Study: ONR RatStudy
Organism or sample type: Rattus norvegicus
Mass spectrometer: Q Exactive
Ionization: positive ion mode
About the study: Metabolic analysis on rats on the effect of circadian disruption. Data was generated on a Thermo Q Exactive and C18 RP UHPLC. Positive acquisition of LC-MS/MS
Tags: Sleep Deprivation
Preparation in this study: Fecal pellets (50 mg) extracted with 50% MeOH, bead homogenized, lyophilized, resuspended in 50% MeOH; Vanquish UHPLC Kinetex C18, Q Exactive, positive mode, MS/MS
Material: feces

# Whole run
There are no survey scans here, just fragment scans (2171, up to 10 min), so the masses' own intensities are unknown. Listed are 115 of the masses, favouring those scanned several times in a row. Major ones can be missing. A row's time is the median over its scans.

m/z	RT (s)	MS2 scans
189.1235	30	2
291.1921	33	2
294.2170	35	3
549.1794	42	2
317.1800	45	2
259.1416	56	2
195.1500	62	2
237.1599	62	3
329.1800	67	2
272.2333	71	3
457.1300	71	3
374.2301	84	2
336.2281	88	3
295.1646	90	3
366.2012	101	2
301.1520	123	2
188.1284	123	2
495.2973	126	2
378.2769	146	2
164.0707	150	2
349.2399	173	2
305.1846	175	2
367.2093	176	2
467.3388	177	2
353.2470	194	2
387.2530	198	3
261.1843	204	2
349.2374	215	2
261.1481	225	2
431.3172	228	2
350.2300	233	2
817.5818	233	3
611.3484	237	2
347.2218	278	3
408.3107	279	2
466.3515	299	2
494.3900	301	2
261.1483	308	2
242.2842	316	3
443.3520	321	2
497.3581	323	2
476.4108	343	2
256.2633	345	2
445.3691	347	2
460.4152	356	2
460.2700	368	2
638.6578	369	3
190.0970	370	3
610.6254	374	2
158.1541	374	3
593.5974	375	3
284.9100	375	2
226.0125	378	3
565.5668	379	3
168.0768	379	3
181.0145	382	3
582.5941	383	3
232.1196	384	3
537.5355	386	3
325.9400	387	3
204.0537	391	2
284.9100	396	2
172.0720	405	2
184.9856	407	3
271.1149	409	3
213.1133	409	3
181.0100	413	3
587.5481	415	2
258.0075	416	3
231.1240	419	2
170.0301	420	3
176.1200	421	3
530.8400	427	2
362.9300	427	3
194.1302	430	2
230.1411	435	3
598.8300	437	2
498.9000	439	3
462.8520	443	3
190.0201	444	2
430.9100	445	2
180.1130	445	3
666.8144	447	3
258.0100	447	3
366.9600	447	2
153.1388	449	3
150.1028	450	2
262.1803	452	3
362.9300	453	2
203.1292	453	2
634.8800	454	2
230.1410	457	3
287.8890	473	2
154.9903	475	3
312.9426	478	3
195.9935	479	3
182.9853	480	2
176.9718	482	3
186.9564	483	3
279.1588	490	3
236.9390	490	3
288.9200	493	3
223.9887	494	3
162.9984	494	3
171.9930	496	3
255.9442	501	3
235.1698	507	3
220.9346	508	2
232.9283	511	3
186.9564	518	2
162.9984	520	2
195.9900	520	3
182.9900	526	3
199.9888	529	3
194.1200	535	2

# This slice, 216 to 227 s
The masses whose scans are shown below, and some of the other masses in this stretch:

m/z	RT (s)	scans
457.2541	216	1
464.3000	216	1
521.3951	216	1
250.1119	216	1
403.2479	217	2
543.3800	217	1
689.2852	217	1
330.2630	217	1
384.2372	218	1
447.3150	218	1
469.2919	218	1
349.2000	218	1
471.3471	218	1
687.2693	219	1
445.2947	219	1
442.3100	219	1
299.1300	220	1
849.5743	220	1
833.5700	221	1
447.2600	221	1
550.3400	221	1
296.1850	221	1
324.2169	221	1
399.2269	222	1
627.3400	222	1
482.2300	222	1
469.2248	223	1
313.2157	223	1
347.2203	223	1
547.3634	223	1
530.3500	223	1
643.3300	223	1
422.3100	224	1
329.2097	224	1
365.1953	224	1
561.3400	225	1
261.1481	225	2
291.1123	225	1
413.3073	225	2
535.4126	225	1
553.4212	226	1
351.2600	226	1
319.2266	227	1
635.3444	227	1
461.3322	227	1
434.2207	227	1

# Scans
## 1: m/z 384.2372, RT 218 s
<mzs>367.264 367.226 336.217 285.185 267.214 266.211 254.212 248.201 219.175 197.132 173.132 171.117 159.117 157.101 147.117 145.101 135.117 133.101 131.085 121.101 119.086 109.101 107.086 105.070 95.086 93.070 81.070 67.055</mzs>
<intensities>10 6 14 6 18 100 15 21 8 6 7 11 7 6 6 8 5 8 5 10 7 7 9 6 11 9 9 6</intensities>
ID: Best ion formula, uncertain: C20H34NO6+.
Peak formulas, by exact mass:
  m/z 67.055 C5H7+
  m/z 81.070 C6H9+
  m/z 93.070 C7H9+
  m/z 95.086 C7H11+
  m/z 105.070 C8H9+
  m/z 107.086 C8H11+
  m/z 109.101 C8H13+
  m/z 119.086 C9H11+
  m/z 121.101 C9H13+
  m/z 131.085 C10H11+
  m/z 133.101 C10H13+
  m/z 135.117 C10H15+
  m/z 145.101 C11H13+
  m/z 147.117 C11H15+
  m/z 157.101 C12H13+
  m/z 159.117 C12H15+
  m/z 171.117 C13H15+
  m/z 173.132 C13H17+
  m/z 197.132 C15H17+
  m/z 219.175 C15H23O+ (loss of C5H11NO5)
  m/z 248.201 C16H26NO+ (loss of C4H8O5)
  m/z 254.212 C15H28NO2+ (loss of C5H6O4)
  m/z 266.211 C16H28NO2+ (loss of C4H6O4)
  m/z 285.185 C19H25O2+
  m/z 336.217 C19H30NO4+ (loss of CH4O2)

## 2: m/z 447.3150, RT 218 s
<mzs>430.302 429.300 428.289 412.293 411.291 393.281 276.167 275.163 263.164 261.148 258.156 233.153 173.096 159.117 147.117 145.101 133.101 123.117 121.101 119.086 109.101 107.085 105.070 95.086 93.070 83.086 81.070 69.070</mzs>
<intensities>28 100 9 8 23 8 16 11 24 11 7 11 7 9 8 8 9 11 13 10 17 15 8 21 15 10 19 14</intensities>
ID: Small ions: 159.117 C12H15+, 147.117 C11H15+, 145.101 C11H13+, 133.101 C10H13+, 123.117 C9H15+, 121.101 C9H13+, 119.086 C9H11+, 109.101 C8H13+, 107.085 C8H11+, 105.070 C8H9+, 95.086 C7H11+, 93.070 C7H9+, 83.086 C6H11+, 81.070 C6H9+, 69.070 C5H9+.

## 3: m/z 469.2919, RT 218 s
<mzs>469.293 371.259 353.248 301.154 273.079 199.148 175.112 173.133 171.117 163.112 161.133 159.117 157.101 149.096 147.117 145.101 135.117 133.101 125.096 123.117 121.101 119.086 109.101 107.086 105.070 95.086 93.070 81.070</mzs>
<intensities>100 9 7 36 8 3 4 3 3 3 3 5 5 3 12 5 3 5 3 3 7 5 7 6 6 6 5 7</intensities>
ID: Likely formula C27H42O5 ([M+Na]+, ion C27H42NaO5+).
Peak formulas, by exact mass:
  m/z 81.070 C6H9+
  m/z 93.070 C7H9+
  m/z 95.086 C7H11+
  m/z 105.070 C8H9+
  m/z 107.086 C8H11+
  m/z 109.101 C8H13+
  m/z 119.086 C9H11+
  m/z 121.101 C9H13+
  m/z 123.117 C9H15+
  m/z 125.096 C8H13O+
  m/z 133.101 C10H13+
  m/z 135.117 C10H15+
  m/z 145.101 C11H13+
  m/z 147.117 C11H15+
  m/z 149.096 C10H13O+
  m/z 157.101 C12H13+
  m/z 159.117 C12H15+
  m/z 161.133 C12H17+
  m/z 163.112 C11H15O+
  m/z 171.117 C13H15+
  m/z 173.133 C13H17+
  m/z 175.112 C12H15O+
  m/z 199.148 C15H19+
  m/z 353.248 C24H33O2+
  m/z 371.259 C24H35O3+ (loss of C3H7NaO2)
  m/z 469.293 precursor

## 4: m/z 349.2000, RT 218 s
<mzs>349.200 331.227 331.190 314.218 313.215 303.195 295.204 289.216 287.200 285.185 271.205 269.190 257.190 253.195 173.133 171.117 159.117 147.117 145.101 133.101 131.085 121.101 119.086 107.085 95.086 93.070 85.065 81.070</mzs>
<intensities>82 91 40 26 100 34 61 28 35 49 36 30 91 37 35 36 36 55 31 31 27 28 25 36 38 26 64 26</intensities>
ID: Best ion formula, uncertain: C20H29O5+.
Peak formulas, by exact mass:
  m/z 81.070 C6H9+
  m/z 85.065 C5H9O+
  m/z 93.070 C7H9+
  m/z 95.086 C7H11+
  m/z 107.085 C8H11+
  m/z 119.086 C9H11+
  m/z 121.101 C9H13+
  m/z 131.085 C10H11+
  m/z 133.101 C10H13+
  m/z 145.101 C11H13+
  m/z 147.117 C11H15+
  m/z 159.117 C12H15+ (loss of C8H14O5)
  m/z 171.117 C13H15+ (loss of C7H14O5)
  m/z 173.133 C13H17+ (loss of C7H12O5)
  m/z 253.195 C19H25+ (loss of CH4O5)
  m/z 257.190 C18H25O+ (loss of C2H4O4)
  m/z 269.190 C19H25O+ (loss of CH4O4)
  m/z 271.205 C19H27O+ (loss of CH2O4)
  m/z 285.185 C19H25O2+ (loss of CH2O2 + H2O)
  m/z 287.200 C19H27O2+ (loss of CH2O3)
  m/z 303.195 C19H27O3+ (loss of CH2O2)
  m/z 331.190 C20H27O4+ (loss of H2O)
  m/z 349.200 precursor

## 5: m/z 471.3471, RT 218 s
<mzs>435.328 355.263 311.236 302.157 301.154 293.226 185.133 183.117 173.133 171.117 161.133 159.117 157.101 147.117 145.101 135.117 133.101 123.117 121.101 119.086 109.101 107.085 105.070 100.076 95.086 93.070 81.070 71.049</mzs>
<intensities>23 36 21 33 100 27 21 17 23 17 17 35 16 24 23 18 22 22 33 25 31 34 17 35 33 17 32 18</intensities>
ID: Small ions: 173.133 C13H17+, 171.117 C13H15+, 161.133 C12H17+, 159.117 C12H15+, 157.101 C12H13+, 147.117 C11H15+, 145.101 C11H13+, 135.117 C10H15+, 133.101 C10H13+, 123.117 C9H15+, 121.101 C9H13+, 119.086 C9H11+, 109.101 C8H13+, 107.085 C8H11+, 105.070 C8H9+, 95.086 C7H11+, 93.070 C7H9+, 81.070 C6H9+, 71.049 C4H7O+.

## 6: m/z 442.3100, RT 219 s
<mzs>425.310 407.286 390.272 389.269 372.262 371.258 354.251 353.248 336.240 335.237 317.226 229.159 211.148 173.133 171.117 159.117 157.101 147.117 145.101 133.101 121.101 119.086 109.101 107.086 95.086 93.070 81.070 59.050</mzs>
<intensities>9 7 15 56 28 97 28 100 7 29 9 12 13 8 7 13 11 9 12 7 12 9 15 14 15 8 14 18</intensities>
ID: Small ions: 173.133 C13H17+, 171.117 C13H15+, 159.117 C12H15+, 157.101 C12H13+, 147.117 C11H15+, 145.101 C11H13+, 133.101 C10H13+, 121.101 C9H13+, 119.086 C9H11+, 109.101 C8H13+, 107.086 C8H11+, 95.086 C7H11+, 93.070 C7H9+, 81.070 C6H9+, 59.050 C3H7O+.

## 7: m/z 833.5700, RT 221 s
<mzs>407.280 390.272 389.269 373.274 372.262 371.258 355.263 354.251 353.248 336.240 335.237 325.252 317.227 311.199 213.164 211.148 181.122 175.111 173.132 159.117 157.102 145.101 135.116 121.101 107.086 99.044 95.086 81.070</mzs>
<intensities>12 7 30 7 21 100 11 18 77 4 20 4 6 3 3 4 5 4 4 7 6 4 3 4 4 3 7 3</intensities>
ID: Small ions: 159.117 C12H15+, 157.102 C12H13+, 95.086 C7H11+.

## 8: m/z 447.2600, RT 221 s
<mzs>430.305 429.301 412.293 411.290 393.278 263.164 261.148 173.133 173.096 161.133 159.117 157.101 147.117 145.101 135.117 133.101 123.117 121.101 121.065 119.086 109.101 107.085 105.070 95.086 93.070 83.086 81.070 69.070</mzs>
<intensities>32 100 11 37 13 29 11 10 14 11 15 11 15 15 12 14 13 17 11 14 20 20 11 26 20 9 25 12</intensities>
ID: Best ion formula, uncertain: C23H35N4O5+. This spectrum alone may not be enough to confirm it.
Peak formulas, by exact mass:
  m/z 69.070 C5H9+
  m/z 81.070 C6H9+
  m/z 83.086 C6H11+
  m/z 93.070 C7H9+
  m/z 95.086 C7H11+
  m/z 105.070 C8H9+
  m/z 107.085 C8H11+
  m/z 109.101 C8H13+
  m/z 119.086 C9H11+
  m/z 121.065 C8H9O+
  m/z 121.101 C9H13+
  m/z 123.117 C9H15+
  m/z 133.101 C10H13+
  m/z 135.117 C10H15+
  m/z 145.101 C11H13+
  m/z 147.117 C11H15+
  m/z 157.101 C12H13+
  m/z 159.117 C12H15+
  m/z 161.133 C12H17+
  m/z 173.096 C12H13O+
  m/z 173.133 C13H17+
  m/z 261.148 C16H21O3+ (loss of C7H14N4O2)
  m/z 263.164 C16H23O3+ (loss of C7H12N4O2)

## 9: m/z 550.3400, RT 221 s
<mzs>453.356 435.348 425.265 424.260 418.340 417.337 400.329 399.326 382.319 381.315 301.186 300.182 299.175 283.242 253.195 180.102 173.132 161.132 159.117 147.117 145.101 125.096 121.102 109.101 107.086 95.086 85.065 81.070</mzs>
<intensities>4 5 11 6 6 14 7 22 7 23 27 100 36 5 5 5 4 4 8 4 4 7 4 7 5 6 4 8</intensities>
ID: Small ions: 159.117 C12H15+, 109.101 C8H13+, 107.086 C8H11+, 95.086 C7H11+, 81.070 C6H9+.

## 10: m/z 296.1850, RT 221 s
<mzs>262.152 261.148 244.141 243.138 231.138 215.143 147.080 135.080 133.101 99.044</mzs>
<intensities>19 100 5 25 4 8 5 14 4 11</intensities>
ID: Best ion formula, uncertain: C16H26NO4+.
Peak formulas, by exact mass:
  m/z 99.044 C5H7O2+ (loss of C11H19NO2)
  m/z 135.080 C9H11O+ (loss of C7H15NO3)
  m/z 147.080 C10H11O+ (loss of C6H15NO3)
  m/z 215.143 C15H19O+
  m/z 243.138 C16H19O2+ (loss of 2 H2O + NH3)
  m/z 261.148 C16H21O3+ (loss of H2O + NH3)

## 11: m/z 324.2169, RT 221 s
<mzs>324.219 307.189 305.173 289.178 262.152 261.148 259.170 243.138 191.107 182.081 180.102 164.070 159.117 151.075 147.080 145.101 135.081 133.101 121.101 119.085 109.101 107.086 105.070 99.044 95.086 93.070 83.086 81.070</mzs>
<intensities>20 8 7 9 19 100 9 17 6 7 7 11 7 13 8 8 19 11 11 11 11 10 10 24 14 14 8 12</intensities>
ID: Likely formula C18H26O4 ([M+NH4]+, ion C18H30NO4+).
Peak formulas, by exact mass:
  m/z 81.070 C6H9+
  m/z 83.086 C6H11+
  m/z 93.070 C7H9+
  m/z 95.086 C7H11+
  m/z 99.044 C5H7O2+
  m/z 105.070 C8H9+
  m/z 107.086 C8H11+
  m/z 109.101 C8H13+
  m/z 119.085 C9H11+
  m/z 121.101 C9H13+
  m/z 133.101 C10H13+ (loss of C8H17NO4)
  m/z 135.081 C9H11O+ (loss of C9H19NO3)
  m/z 145.101 C11H13+ (loss of C7H17NO4)
  m/z 147.080 C10H11O+ (loss of C8H19NO3)
  m/z 151.075 C9H11O2+ (loss of C9H19NO2)
  m/z 159.117 C12H15+ (loss of C6H15NO4)
  m/z 164.070 C9H10NO2+ (loss of C9H20O2)
  m/z 180.102 C10H14NO2+ (loss of C8H16O2)
  m/z 182.081 C9H12NO3+ (loss of C9H18O)
  m/z 191.107 C12H15O2+ (loss of C6H15NO2)
  m/z 243.138 C16H19O2+
  m/z 259.170 C17H23O2+
  m/z 261.148 C16H21O3+
  m/z 289.178 C18H25O3+ (loss of H2O + NH3)
  m/z 307.189 C18H27O4+ (loss of NH3)
  m/z 324.219 precursor

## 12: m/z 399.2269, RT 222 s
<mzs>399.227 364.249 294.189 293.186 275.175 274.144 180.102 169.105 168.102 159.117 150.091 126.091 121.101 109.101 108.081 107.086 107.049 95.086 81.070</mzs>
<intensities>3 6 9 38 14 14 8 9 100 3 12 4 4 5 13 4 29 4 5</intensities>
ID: Likely formula C23H30N2O4 ([M+H]+, ion C23H31N2O4+).
Peak formulas, by exact mass:
  m/z 81.070 C6H9+
  m/z 95.086 C7H11+
  m/z 107.049 C7H7O+
  m/z 107.086 C8H11+
  m/z 108.081 C7H10N+
  m/z 109.101 C8H13+
  m/z 126.091 C7H12NO+
  m/z 150.091 C9H12NO+
  m/z 168.102 C9H14NO2+
  m/z 180.102 C10H14NO2+
  m/z 274.144 C16H20NO3+ (loss of C7H11NO)
  m/z 275.175 C16H23N2O2+ (loss of C7H8O2)
  m/z 293.186 C16H25N2O3+ (loss of C7H6O)
  m/z 399.227 precursor

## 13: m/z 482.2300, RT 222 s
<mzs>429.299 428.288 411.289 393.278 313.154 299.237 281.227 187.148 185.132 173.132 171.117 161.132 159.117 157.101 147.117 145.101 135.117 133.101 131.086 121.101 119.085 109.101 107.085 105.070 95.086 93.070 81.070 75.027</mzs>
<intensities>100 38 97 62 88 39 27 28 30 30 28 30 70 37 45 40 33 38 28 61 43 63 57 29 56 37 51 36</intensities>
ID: Small ions: 173.132 C13H17+, 171.117 C13H15+, 161.132 C12H17+, 159.117 C12H15+, 157.101 C12H13+, 147.117 C11H15+, 145.101 C11H13+, 135.117 C10H15+, 133.101 C10H13+, 131.086 C10H11+, 121.101 C9H13+, 119.085 C9H11+, 109.101 C8H13+, 107.085 C8H11+, 105.070 C8H9+, 95.086 C7H11+, 93.070 C7H9+, 81.070 C6H9+.

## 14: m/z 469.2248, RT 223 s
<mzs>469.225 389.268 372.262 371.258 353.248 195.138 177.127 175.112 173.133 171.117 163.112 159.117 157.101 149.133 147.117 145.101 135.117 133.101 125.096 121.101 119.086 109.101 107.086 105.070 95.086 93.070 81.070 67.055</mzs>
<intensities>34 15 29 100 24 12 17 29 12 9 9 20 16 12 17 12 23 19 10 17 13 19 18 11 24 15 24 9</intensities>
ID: Best ion formula, uncertain: C24H37O7S+.
Possible structures for C24H36O7S [M+H]+ (probability):
  10% CC(CCC(=O)O)C1CCC2C3C(=O)C=C4CC(OS(=O)(=O)O)CCC4(C)C3CCC12C (in silico)
  90% other
Peak formulas, by exact mass:
  m/z 67.055 C5H7+
  m/z 81.070 C6H9+
  m/z 93.070 C7H9+
  m/z 95.086 C7H11+
  m/z 105.070 C8H9+
  m/z 107.086 C8H11+
  m/z 109.101 C8H13+
  m/z 119.086 C9H11+
  m/z 121.101 C9H13+
  m/z 125.096 C8H13O+
  m/z 133.101 C10H13+
  m/z 135.117 C10H15+
  m/z 145.101 C11H13+
  m/z 147.117 C11H15+
  m/z 149.133 C11H17+
  m/z 157.101 C12H13+
  m/z 159.117 C12H15+
  m/z 163.112 C11H15O+
  m/z 171.117 C13H15+
  m/z 173.133 C13H17+
  m/z 175.112 C12H15O+
  m/z 177.127 C12H17O+
  m/z 195.138 C12H19O2+
  m/z 371.258 C24H35O3+ (loss of H2O4S)
  m/z 389.268 C24H37O4+ (loss of SO3)
  m/z 469.225 precursor

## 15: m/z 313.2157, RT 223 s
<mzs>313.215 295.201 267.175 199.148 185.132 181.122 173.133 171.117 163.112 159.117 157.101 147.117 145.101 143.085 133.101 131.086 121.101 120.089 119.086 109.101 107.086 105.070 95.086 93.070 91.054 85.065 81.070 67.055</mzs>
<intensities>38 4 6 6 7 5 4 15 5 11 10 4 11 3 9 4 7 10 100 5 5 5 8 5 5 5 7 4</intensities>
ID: Best ion formula, uncertain: C21H29O2+.
Peak formulas, by exact mass:
  m/z 67.055 C5H7+
  m/z 81.070 C6H9+
  m/z 85.065 C5H9O+
  m/z 91.054 C7H7+
  m/z 93.070 C7H9+
  m/z 95.086 C7H11+
  m/z 105.070 C8H9+
  m/z 107.086 C8H11+
  m/z 109.101 C8H13+
  m/z 119.086 C9H11+ (loss of C12H18O2)
  m/z 121.101 C9H13+ (loss of C12H16O2)
  m/z 131.086 C10H11+ (loss of C11H18O2)
  m/z 133.101 C10H13+ (loss of C11H16O2)
  m/z 145.101 C11H13+ (loss of C10H16O2)
  m/z 157.101 C12H13+ (loss of C9H16O2)
  m/z 159.117 C12H15+ (loss of C9H14O2)
  m/z 163.112 C11H15O+ (loss of C10H14O)
  m/z 171.117 C13H15+ (loss of C8H14O2)
  m/z 173.133 C13H17+ (loss of C8H12O2)
  m/z 181.122 C11H17O2+ (loss of C10H12)
  m/z 185.132 C14H17+ (loss of C7H12O2)
  m/z 199.148 C15H19+ (loss of C6H10O2)
  m/z 267.175 C19H23O+ (loss of C2H6O)
  m/z 313.215 precursor

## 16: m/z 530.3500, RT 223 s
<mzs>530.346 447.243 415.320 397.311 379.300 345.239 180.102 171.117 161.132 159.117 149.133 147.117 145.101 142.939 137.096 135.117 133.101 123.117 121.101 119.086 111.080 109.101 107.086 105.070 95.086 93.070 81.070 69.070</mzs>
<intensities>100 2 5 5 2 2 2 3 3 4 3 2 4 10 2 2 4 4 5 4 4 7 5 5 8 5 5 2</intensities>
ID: Small ions: 171.117 C13H15+, 161.132 C12H17+, 159.117 C12H15+, 149.133 C11H17+, 147.117 C11H15+, 145.101 C11H13+, 135.117 C10H15+, 133.101 C10H13+, 123.117 C9H15+, 121.101 C9H13+, 119.086 C9H11+, 109.101 C8H13+, 107.086 C8H11+, 105.070 C8H9+, 95.086 C7H11+, 93.070 C7H9+, 81.070 C6H9+, 69.070 C5H9+.

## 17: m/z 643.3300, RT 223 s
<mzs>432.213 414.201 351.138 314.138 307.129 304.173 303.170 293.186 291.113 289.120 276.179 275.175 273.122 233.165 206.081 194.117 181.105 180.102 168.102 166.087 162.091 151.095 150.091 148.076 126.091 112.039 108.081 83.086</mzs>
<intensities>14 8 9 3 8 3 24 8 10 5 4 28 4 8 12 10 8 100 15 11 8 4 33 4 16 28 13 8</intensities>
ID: Small ions: 112.039 C5H6NO2+, 108.081 C7H10N+, 83.086 C6H11+.

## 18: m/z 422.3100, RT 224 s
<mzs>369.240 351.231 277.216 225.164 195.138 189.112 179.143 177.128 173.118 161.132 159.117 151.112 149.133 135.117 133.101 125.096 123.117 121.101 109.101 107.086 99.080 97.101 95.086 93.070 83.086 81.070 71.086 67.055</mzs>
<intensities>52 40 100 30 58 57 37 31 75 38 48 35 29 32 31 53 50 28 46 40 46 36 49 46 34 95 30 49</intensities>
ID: Likely the lipid MG 18:1;O3 (C21H40O7, [M+NH4]+).
Peak formulas, by exact mass:
  m/z 67.055 C5H7+
  m/z 71.086 C5H11+
  m/z 81.070 C6H9+
  m/z 83.086 C6H11+
  m/z 93.070 C7H9+
  m/z 95.086 C7H11+
  m/z 97.101 C7H13+
  m/z 99.080 C6H11O+
  m/z 107.086 C8H11+
  m/z 109.101 C8H13+
  m/z 121.101 C9H13+
  m/z 123.117 C9H15+
  m/z 125.096 C8H13O+
  m/z 133.101 C10H13+
  m/z 135.117 C10H15+
  m/z 149.133 C11H17+
  m/z 151.112 C10H15O+
  m/z 159.117 C12H15+
  m/z 161.132 C12H17+
  m/z 173.118 C9H17O3+
  m/z 177.128 C12H17O+
  m/z 179.143 C12H19O+
  m/z 189.112 C9H17O4+
  m/z 195.138 C12H19O2+
  m/z 225.164 C17H21+
  m/z 277.216 C18H29O2+

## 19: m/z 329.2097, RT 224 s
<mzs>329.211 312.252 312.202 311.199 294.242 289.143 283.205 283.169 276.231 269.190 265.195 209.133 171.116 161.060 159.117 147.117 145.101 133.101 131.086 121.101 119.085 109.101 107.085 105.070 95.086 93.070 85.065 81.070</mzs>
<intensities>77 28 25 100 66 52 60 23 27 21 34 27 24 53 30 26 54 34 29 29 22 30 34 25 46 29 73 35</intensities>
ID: Composition C21H29O3+; not identified further.
Peak formulas, by exact mass:
  m/z 81.070 C6H9+
  m/z 85.065 C5H9O+
  m/z 93.070 C7H9+
  m/z 95.086 C7H11+
  m/z 105.070 C8H9+
  m/z 107.085 C8H11+
  m/z 109.101 C8H13+
  m/z 119.085 C9H11+
  m/z 121.101 C9H13+
  m/z 131.086 C10H11+ (loss of C11H18O3)
  m/z 133.101 C10H13+ (loss of C11H16O3)
  m/z 145.101 C11H13+ (loss of C10H16O3)
  m/z 147.117 C11H15+ (loss of C10H14O3)
  m/z 159.117 C12H15+ (loss of C9H14O3)
  m/z 161.060 C10H9O2+ (loss of C11H20O)
  m/z 171.116 C13H15+ (loss of C8H14O3)
  m/z 209.133 C16H17+ (loss of C5H12O3)
  m/z 265.195 C20H25+ (loss of CH2O2 + H2O)
  m/z 269.190 C19H25O+ (loss of C2H4O2)
  m/z 283.169 C19H23O2+ (loss of C2H6O)
  m/z 283.205 C20H27O+ (loss of CH2O2)
  m/z 311.199 C21H27O2+ (loss of H2O)
  m/z 329.211 precursor

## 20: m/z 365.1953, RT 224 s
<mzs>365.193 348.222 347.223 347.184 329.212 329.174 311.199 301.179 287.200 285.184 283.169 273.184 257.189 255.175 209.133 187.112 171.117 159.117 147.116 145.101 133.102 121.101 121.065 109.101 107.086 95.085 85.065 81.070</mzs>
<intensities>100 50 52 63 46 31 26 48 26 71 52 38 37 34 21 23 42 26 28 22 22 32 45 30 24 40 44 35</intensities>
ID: Neutral losses: H2O to 347.184, 2 H2O to 329.174, CH2O2 + H2O to 301.179. Candidate ion formulas, none certain: C20H29O6+, score 0.87. If right, neutral C20H28O6, [M+H]+. If C20H29O6+: assigned ions: 347.184 C20H27O5+, 329.174 C20H25O4+, 301.179 C19H25O3+, 287.200 C19H27O2+, 285.184 C19H25O2+, 283.169 C19H23O2+, 273.184 C18H25O2+, 257.189 C18H25O+, 255.175 C18H23O+, 187.112 C13H15O+, 171.117 C13H15+, 159.117 C12H15+, 147.116 C11H15+, 145.101 C11H13+, 133.102 C10H13+, 121.101 C9H13+, 121.065 C8H9O+, 109.101 C8H13+, 107.086 C8H11+, 95.085 C7H11+, 85.065 C5H9O+, 81.070 C6H9+.

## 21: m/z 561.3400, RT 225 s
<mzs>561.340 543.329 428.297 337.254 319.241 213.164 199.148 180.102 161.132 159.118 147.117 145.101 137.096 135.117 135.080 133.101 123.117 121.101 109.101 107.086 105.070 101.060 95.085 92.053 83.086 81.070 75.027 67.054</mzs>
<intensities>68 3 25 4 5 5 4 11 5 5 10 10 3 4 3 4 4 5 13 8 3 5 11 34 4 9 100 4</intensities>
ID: Best ion formula, uncertain: C30H50NaO8+. This scan alone may not settle the call. Much of the strong signal is not assigned to this ion.

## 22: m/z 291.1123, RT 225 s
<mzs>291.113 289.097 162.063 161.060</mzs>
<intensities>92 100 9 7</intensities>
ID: Candidate ion formulas, none certain: C10H19N4O4S+, score 0.09.

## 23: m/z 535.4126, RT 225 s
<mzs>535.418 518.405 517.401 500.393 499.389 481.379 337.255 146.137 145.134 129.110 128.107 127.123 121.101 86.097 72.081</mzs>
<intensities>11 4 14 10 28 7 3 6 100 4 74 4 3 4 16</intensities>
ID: Likely formula C31H54N2O5 ([M+H]+, ion C31H55N2O5+).
Possible structures for C31H54N2O5 [M+H]+ (probability):
  20% CC(=O)NCCCCCNC(=O)CCC(C)C1CCC2C3C(O)C(O)C4CC(O)CCC4(C)C3CCC12C (in silico)
  80% other
Peak formulas, by exact mass:
  m/z 72.081 C4H10N+
  m/z 86.097 C5H12N+
  m/z 128.107 C7H14NO+
  m/z 145.134 C7H17N2O+
  m/z 481.379 C31H49N2O2+ (loss of 3 H2O)
  m/z 499.389 C31H51N2O3+ (loss of 2 H2O)
  m/z 517.401 C31H53N2O4+ (loss of H2O)

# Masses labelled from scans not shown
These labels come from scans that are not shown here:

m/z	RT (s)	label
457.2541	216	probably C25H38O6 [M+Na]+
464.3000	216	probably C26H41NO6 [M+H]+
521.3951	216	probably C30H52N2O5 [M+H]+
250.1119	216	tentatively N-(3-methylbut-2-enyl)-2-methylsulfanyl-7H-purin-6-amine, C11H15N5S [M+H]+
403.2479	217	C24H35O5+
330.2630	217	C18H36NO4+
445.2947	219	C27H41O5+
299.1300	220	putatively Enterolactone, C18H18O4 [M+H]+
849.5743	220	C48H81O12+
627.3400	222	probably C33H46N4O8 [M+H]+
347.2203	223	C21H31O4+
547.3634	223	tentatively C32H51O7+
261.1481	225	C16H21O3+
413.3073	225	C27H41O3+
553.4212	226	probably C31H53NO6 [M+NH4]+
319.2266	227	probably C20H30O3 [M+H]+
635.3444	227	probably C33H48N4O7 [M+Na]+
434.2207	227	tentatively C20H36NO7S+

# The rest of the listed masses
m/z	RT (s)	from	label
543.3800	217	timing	probably [M+Na]+ of the molecule that gives 521.3951 (C30H52N2O5)
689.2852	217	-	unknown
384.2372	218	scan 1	tentatively C20H34NO6+
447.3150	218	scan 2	unknown
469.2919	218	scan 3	probably C27H42O5 [M+Na]+
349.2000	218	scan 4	tentatively C20H29O5+
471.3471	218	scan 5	unknown
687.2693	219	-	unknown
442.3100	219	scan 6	unknown
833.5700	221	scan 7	unknown
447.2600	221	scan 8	tentatively C23H35N4O5+
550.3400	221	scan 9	unknown
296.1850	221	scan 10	tentatively C16H26NO4+
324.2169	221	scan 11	probably C18H26O4 [M+NH4]+
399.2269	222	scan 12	probably C23H30N2O4 [M+H]+
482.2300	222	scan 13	unknown
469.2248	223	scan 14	tentatively C24H37O7S+
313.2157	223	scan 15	tentatively C21H29O2+
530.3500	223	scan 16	unknown
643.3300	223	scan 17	unknown
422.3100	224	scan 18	likely MG 18:1;O3, C21H40O7 [M+NH4]+
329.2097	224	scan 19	C21H29O3+
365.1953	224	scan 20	unknown
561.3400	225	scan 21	tentatively C30H50NaO8+ (the spectrum may be mixed)
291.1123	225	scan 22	unknown
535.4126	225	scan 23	probably C31H54N2O5 [M+H]+
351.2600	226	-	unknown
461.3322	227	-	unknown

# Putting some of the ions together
- At 216 s, 2 masses probably come from one molecule, C30H52N2O5: 521.3951 [M+H]+ and 543.3800 [M+Na]+.